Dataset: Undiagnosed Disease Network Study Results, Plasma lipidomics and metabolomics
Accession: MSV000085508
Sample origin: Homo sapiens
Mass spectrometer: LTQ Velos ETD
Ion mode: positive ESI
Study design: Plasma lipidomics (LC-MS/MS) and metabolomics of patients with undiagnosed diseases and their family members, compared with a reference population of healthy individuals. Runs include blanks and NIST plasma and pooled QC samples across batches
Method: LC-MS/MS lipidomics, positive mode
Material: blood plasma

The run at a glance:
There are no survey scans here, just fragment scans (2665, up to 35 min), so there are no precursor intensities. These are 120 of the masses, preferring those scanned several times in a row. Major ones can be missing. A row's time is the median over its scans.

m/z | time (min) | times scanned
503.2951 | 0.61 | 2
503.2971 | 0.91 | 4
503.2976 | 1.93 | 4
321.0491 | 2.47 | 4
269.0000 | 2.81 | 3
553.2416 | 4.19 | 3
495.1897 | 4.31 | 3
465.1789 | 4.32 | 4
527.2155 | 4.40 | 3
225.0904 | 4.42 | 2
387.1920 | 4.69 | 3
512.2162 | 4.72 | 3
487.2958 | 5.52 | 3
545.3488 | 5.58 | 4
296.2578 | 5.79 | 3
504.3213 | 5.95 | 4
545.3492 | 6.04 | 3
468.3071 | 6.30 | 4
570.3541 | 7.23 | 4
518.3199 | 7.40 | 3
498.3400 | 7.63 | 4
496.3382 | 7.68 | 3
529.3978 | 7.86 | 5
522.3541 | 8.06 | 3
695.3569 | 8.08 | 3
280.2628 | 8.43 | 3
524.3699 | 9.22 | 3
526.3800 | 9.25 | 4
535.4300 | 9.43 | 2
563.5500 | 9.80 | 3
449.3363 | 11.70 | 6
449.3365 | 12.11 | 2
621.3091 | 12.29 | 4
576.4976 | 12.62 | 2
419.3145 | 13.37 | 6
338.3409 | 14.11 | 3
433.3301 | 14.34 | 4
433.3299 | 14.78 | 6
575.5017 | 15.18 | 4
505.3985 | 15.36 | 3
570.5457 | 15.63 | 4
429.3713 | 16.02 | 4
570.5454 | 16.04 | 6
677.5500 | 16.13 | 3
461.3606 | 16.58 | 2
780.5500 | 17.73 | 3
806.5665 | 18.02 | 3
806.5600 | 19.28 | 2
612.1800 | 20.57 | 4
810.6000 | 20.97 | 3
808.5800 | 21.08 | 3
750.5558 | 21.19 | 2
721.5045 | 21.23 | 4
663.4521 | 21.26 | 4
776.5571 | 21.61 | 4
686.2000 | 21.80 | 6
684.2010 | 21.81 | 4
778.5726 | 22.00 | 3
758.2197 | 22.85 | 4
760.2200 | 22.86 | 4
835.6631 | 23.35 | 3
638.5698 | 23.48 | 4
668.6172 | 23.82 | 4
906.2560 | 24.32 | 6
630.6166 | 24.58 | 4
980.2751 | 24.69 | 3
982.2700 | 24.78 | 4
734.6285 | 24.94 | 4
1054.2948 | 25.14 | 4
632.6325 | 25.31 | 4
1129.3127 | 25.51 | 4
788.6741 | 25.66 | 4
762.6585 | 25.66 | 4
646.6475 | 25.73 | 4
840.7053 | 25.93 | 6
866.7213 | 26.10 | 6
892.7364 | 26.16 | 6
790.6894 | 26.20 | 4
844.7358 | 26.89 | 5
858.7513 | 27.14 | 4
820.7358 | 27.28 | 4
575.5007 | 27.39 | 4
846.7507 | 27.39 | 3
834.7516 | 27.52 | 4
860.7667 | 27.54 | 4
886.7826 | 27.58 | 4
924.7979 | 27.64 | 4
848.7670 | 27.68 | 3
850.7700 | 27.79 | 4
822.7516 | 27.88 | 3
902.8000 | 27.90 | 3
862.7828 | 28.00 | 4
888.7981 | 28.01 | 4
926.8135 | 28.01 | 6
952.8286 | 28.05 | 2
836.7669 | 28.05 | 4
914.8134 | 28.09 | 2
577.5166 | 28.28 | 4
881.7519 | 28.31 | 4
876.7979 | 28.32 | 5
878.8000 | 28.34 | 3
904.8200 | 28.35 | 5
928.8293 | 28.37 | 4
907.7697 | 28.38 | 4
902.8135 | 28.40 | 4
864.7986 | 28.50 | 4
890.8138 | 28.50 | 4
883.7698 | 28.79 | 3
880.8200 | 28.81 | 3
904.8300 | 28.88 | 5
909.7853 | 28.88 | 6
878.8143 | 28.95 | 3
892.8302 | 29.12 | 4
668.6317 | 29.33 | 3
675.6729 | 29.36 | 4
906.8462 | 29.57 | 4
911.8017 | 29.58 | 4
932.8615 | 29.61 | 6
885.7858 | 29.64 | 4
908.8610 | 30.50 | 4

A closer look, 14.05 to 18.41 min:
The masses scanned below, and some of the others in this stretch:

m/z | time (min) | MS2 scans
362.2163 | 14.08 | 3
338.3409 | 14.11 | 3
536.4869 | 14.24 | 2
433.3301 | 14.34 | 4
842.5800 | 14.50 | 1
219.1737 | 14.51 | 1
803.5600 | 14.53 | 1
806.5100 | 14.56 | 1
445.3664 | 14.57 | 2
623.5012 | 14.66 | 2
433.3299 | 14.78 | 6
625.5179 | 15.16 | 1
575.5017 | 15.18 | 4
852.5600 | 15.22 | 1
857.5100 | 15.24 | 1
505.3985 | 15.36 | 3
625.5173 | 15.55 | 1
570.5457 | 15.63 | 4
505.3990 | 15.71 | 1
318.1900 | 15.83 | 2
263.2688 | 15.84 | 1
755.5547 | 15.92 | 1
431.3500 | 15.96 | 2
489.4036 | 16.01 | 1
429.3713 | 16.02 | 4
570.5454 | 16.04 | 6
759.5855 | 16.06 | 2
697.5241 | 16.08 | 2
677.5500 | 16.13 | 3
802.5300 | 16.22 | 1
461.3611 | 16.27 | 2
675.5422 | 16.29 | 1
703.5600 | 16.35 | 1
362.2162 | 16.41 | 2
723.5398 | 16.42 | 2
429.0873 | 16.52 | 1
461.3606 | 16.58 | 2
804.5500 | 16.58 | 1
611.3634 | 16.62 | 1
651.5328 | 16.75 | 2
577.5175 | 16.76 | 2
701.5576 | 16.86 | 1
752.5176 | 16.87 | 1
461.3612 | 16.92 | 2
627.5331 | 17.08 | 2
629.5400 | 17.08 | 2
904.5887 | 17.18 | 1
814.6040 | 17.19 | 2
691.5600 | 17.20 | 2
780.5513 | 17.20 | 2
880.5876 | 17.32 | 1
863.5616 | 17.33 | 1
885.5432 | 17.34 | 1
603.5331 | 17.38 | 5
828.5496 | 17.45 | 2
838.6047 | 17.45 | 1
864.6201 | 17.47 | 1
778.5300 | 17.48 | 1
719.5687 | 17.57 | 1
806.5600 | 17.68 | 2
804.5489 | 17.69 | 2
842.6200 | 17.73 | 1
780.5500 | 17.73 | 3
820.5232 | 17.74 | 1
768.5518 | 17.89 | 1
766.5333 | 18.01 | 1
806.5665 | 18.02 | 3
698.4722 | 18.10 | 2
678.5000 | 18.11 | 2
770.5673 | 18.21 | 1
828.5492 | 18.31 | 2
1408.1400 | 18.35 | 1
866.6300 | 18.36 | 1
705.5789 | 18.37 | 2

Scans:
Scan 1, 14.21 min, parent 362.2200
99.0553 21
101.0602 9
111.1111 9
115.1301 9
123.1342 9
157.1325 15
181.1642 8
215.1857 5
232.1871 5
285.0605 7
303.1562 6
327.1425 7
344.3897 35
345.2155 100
Small ions: 101.0602 C5H9O2+, 99.0553 C4H7N2O+.

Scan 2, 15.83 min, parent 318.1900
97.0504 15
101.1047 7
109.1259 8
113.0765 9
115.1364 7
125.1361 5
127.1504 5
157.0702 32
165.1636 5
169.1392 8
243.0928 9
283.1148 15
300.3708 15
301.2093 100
The ion is C15H28NO6+. A better scan would help confirm this. Much of the strong signal is not assigned to this ion.

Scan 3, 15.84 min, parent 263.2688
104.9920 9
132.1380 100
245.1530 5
Ion formula probably C14H35N2O2+. Estimated probability 0.74.

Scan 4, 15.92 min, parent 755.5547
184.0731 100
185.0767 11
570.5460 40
Formula candidates: C45H75N2O7+, score 0.16.

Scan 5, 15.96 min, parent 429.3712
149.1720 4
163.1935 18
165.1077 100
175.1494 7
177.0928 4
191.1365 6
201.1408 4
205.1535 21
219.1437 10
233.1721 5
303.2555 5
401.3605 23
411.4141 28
The ion is C29H49O2+. A better scan would help confirm this. Much of the strong signal is not assigned to this ion.

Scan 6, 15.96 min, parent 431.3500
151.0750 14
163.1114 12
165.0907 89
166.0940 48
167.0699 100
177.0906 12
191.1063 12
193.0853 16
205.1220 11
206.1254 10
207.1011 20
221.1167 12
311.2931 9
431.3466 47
Ion formula probably C28H47O3+. A better scan would help confirm this. Estimated probability 0.87.
Chance of each structure for C28H46O3 [M+H]+: CC(=CCC1=C(O)C(C)=C(C)C(=O)C1=O)CCCC(C)CCCC(C)CCCC(C)C, p=0.21 | CC1=C(C)C2=C(CCC(C)(CCCC(C)CCCC(C)CCCC(C)C)O2)C(=O)C1=O, p=0.15 | something else, p=0.64

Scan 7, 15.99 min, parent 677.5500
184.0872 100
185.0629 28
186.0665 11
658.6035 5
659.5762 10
Likely inorganic or metal-containing ion. A better scan would help confirm this. Estimated probability 0.76.

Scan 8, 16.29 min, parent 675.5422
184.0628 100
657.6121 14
Ion formula probably C37H76N2O6P+. A better scan would help confirm this.

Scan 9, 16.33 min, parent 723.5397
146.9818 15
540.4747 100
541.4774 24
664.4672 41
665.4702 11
Neutral losses: C3H9N to 664.4672. Peaks explained: 664.4672 C36H68NNaO6P+, 146.9818 C2H5NaO4P+. Tentatively the lipid SM 34:2;O2 (C39H77N2O6P, [M+Na]+). Estimated probability 0.53.

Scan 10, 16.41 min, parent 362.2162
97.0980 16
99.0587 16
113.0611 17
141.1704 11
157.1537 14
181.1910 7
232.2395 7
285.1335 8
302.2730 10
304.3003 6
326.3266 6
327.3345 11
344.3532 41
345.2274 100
The ion is C17H32NO7+. A better scan would help confirm this. Much of the strong signal is not assigned to this ion.

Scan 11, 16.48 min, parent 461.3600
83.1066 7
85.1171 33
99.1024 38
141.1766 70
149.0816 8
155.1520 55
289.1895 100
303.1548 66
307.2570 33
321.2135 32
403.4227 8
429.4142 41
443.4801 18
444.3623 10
Ion formula probably C29H49O4+. A better scan would help confirm this. Much of the strong signal is not assigned to this ion.

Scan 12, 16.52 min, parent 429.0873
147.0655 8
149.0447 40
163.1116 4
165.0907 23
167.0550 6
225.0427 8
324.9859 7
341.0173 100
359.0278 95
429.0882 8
Likely siloxane background ion. Estimated probability 0.95.

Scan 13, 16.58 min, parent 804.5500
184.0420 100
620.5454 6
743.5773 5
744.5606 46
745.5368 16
The ion is C46H79NO8P+. A better scan would help confirm this.

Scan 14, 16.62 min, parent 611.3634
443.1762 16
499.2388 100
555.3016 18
Neutral losses: C4H8 to 555.3016. Fragments: 555.3016 C36H44O3P+, 499.2388 C32H36O3P+, 443.1762 C28H28O3P+. Ion formula probably C40H52O3P+. Estimated probability 0.66. Likely class: Benzene and substituted derivatives.
Chance of each structure for C40H51O3P [M+H]+: CC(C)(C)c1ccc(OP(Oc2ccc(-c3ccccc3)cc2)Oc2ccc(C(C)(C)C)cc2C(C)(C)C)c(C(C)(C)C)c1 (in silico), p=0.10 | something else, p=0.90

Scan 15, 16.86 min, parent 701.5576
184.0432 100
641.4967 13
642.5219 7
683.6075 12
Ion formula probably C39H78N2O6P+. A better scan would help confirm this. Estimated probability 0.71.

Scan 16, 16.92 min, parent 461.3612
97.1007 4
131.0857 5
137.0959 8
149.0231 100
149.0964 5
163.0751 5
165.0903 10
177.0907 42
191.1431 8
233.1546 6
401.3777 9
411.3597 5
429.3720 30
Ion formula probably C29H49O4+. Estimated probability 0.83.

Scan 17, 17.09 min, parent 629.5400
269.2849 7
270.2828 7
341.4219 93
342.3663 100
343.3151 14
Ion formula probably C41H71O4+. The selected precursor is its M+2 isotope peak.

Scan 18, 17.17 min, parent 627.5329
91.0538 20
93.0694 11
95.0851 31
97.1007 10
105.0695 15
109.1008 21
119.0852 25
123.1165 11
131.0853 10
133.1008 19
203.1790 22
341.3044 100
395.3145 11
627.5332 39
Assigned product ions: 341.3044 C21H41O3+, 203.1790 C15H23+, 119.0852 C9H11+, 95.0851 C7H11+. Ion formula probably C41H71O4+.

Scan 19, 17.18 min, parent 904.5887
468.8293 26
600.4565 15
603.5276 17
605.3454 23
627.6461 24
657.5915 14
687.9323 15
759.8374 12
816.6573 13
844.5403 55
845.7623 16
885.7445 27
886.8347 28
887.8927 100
Ion formula probably C47H87NO13P+. A better scan would help confirm this.

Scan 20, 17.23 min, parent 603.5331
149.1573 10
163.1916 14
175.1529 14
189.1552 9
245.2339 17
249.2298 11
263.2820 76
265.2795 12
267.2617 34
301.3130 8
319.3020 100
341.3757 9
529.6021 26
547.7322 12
Ion formula probably C39H71O4+.

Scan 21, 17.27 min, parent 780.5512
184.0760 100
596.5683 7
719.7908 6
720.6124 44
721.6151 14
Likely the lipid PC 36:5 (C44H78NO8P, [M+H]+). A better scan would help confirm this. Estimated probability 0.81.

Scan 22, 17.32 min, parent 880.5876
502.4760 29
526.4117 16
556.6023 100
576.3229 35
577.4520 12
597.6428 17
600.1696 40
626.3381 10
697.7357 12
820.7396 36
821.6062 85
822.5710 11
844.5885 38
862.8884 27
Ion formula probably C45H87NO13P+.

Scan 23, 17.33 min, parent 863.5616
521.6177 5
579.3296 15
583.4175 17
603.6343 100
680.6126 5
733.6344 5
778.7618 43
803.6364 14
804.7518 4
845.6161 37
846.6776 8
Ion formula probably C45H84O13P+. A better scan would help confirm this. Much of the strong signal is not assigned to this ion.

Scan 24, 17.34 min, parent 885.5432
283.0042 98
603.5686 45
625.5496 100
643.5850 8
Ion C45H83NaO13P+, likely [M+Na]+ of C45H83O13P; structure open. A better scan would help confirm this. Estimated probability 0.79.

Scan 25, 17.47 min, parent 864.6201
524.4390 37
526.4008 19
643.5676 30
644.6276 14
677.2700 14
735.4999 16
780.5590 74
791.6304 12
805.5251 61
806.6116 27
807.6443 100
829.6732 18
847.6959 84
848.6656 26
Ion formula probably C46H90NO11S+. A better scan would help confirm this.

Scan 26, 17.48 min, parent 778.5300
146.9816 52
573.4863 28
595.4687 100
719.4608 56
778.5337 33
Ion formula probably C42H78NNaO8P+. Estimated probability 0.51. Likely class: Glycerophospholipids.

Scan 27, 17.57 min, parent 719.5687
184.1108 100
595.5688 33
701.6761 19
Likely the lipid SM 34:1;O3 (C39H79N2O7P, [M+H]+). A better scan would help confirm this. Estimated probability 0.73.

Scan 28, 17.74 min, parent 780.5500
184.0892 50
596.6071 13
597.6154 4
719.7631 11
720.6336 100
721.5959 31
The ion is C44H79NO8P+. A better scan would help confirm this. Much of the strong signal is not assigned to this ion.

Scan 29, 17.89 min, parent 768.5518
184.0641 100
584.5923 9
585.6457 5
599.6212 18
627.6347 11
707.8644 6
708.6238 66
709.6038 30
Ion formula probably C43H79NO8P+. Much of the strong signal is not assigned to this ion.

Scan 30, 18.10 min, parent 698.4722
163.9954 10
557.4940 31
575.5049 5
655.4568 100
The ion is C36H70NNaO8P+. A better scan would help confirm this.

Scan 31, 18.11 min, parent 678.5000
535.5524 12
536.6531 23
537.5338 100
Likely inorganic or metal-containing ion. A better scan would help confirm this. Estimated probability 0.78.

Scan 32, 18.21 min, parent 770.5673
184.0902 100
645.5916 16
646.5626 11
Ion formula probably C43H81NO8P+.

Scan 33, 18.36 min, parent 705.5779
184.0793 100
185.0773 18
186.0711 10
Ion formula probably C40H82O7P+. A better scan would help confirm this. Much of the strong signal is not assigned to this ion.

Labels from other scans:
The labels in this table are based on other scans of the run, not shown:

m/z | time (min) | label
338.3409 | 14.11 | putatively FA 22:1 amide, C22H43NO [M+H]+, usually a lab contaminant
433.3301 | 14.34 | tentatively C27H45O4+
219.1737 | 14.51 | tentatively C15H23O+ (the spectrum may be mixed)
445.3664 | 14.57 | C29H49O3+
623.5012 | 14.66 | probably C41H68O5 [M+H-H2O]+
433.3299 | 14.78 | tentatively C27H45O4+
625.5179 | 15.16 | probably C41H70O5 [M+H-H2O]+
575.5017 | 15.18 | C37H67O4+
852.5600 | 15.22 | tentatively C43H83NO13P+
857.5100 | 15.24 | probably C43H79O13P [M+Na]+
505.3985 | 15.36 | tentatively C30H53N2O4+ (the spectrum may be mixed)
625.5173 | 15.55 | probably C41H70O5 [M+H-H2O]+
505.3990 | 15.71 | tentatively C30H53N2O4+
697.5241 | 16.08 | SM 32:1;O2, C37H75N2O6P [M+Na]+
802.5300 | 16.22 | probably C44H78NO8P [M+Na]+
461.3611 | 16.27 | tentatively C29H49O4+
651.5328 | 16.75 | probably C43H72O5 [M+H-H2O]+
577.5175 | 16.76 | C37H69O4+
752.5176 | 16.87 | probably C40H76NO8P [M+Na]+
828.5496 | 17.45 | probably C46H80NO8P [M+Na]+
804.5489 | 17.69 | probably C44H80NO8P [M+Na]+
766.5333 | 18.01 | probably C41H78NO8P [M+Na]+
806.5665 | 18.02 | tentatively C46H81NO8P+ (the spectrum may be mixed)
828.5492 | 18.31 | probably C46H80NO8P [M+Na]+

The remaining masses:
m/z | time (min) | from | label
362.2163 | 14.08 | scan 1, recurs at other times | unknown (perhaps background, or a peak's tail)
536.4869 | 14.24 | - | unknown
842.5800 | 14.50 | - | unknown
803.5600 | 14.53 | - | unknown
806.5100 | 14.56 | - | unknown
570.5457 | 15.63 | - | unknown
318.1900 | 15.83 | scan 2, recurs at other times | probably C15H28NO6+ (the spectrum may be mixed) (perhaps background, or a peak's tail)
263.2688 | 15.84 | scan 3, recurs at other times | tentatively C14H35N2O2+ (perhaps background, or a peak's tail)
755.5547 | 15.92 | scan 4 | unknown
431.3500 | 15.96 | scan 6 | tentatively C28H47O3+
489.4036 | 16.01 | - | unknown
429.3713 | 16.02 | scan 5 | probably C29H49O2+ (the spectrum may be mixed)
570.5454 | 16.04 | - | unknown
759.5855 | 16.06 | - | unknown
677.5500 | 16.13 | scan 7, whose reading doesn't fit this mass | unknown
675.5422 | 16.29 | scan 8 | tentatively C37H76N2O6P+
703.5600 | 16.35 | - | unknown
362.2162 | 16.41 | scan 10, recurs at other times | probably C17H32NO7+ (the spectrum may be mixed) (perhaps background, or a peak's tail)
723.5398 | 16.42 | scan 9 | tentatively SM 34:2;O2, C39H77N2O6P [M+Na]+
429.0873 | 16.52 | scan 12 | probably a siloxane background ion
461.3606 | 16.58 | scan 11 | tentatively C29H49O4+ (the spectrum may be mixed)
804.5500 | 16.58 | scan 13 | probably C46H79NO8P+
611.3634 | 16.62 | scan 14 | tentatively C40H52O3P+
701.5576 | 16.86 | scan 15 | tentatively C39H78N2O6P+
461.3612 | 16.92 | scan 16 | tentatively C29H49O4+
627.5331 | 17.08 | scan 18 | tentatively C41H71O4+
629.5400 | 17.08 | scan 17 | perhaps an isotope peak of C41H71O4+
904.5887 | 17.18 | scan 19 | tentatively C47H87NO13P+
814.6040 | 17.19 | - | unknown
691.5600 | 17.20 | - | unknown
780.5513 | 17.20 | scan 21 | likely PC 36:5, C44H78NO8P [M+H]+
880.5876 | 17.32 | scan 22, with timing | probably [M+NH4]+ of the molecule that gives 885.5432 (C45H83O13P)
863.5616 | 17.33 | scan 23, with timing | probably [M+H]+ of the molecule that gives 885.5432 (C45H83O13P)
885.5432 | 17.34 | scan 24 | probably C45H83O13P [M+Na]+
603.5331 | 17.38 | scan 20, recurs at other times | tentatively C39H71O4+ (perhaps background, or a peak's tail)
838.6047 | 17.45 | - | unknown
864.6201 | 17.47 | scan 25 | tentatively C46H90NO11S+
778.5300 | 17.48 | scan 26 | tentatively C42H78NNaO8P+
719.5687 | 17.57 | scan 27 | likely SM 34:1;O3, C39H79N2O7P [M+H]+
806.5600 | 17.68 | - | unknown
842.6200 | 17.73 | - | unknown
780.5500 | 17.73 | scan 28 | probably C44H79NO8P+ (the spectrum may be mixed)
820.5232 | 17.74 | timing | probably [M+K]+ of the molecule that gives 804.5489 (C44H80NO8P)
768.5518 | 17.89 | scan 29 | tentatively C43H79NO8P+ (the spectrum may be mixed)
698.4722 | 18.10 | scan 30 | probably C36H70NNaO8P+
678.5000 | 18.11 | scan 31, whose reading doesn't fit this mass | unknown
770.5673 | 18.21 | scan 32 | tentatively C43H81NO8P+
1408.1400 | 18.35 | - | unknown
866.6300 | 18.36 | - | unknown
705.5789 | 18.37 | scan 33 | tentatively C40H82O7P+ (the spectrum may be mixed)

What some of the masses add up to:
- At 17.34 min, 3 masses probably come from one molecule, C45H83O13P: 885.5432 [M+Na]+, 863.5616 [M+H]+ and 880.5876 [M+NH4]+.
- At 17.69 min, 2 masses probably come from one molecule, C44H80NO8P: 804.5489 [M+Na]+ and 820.5232 [M+K]+.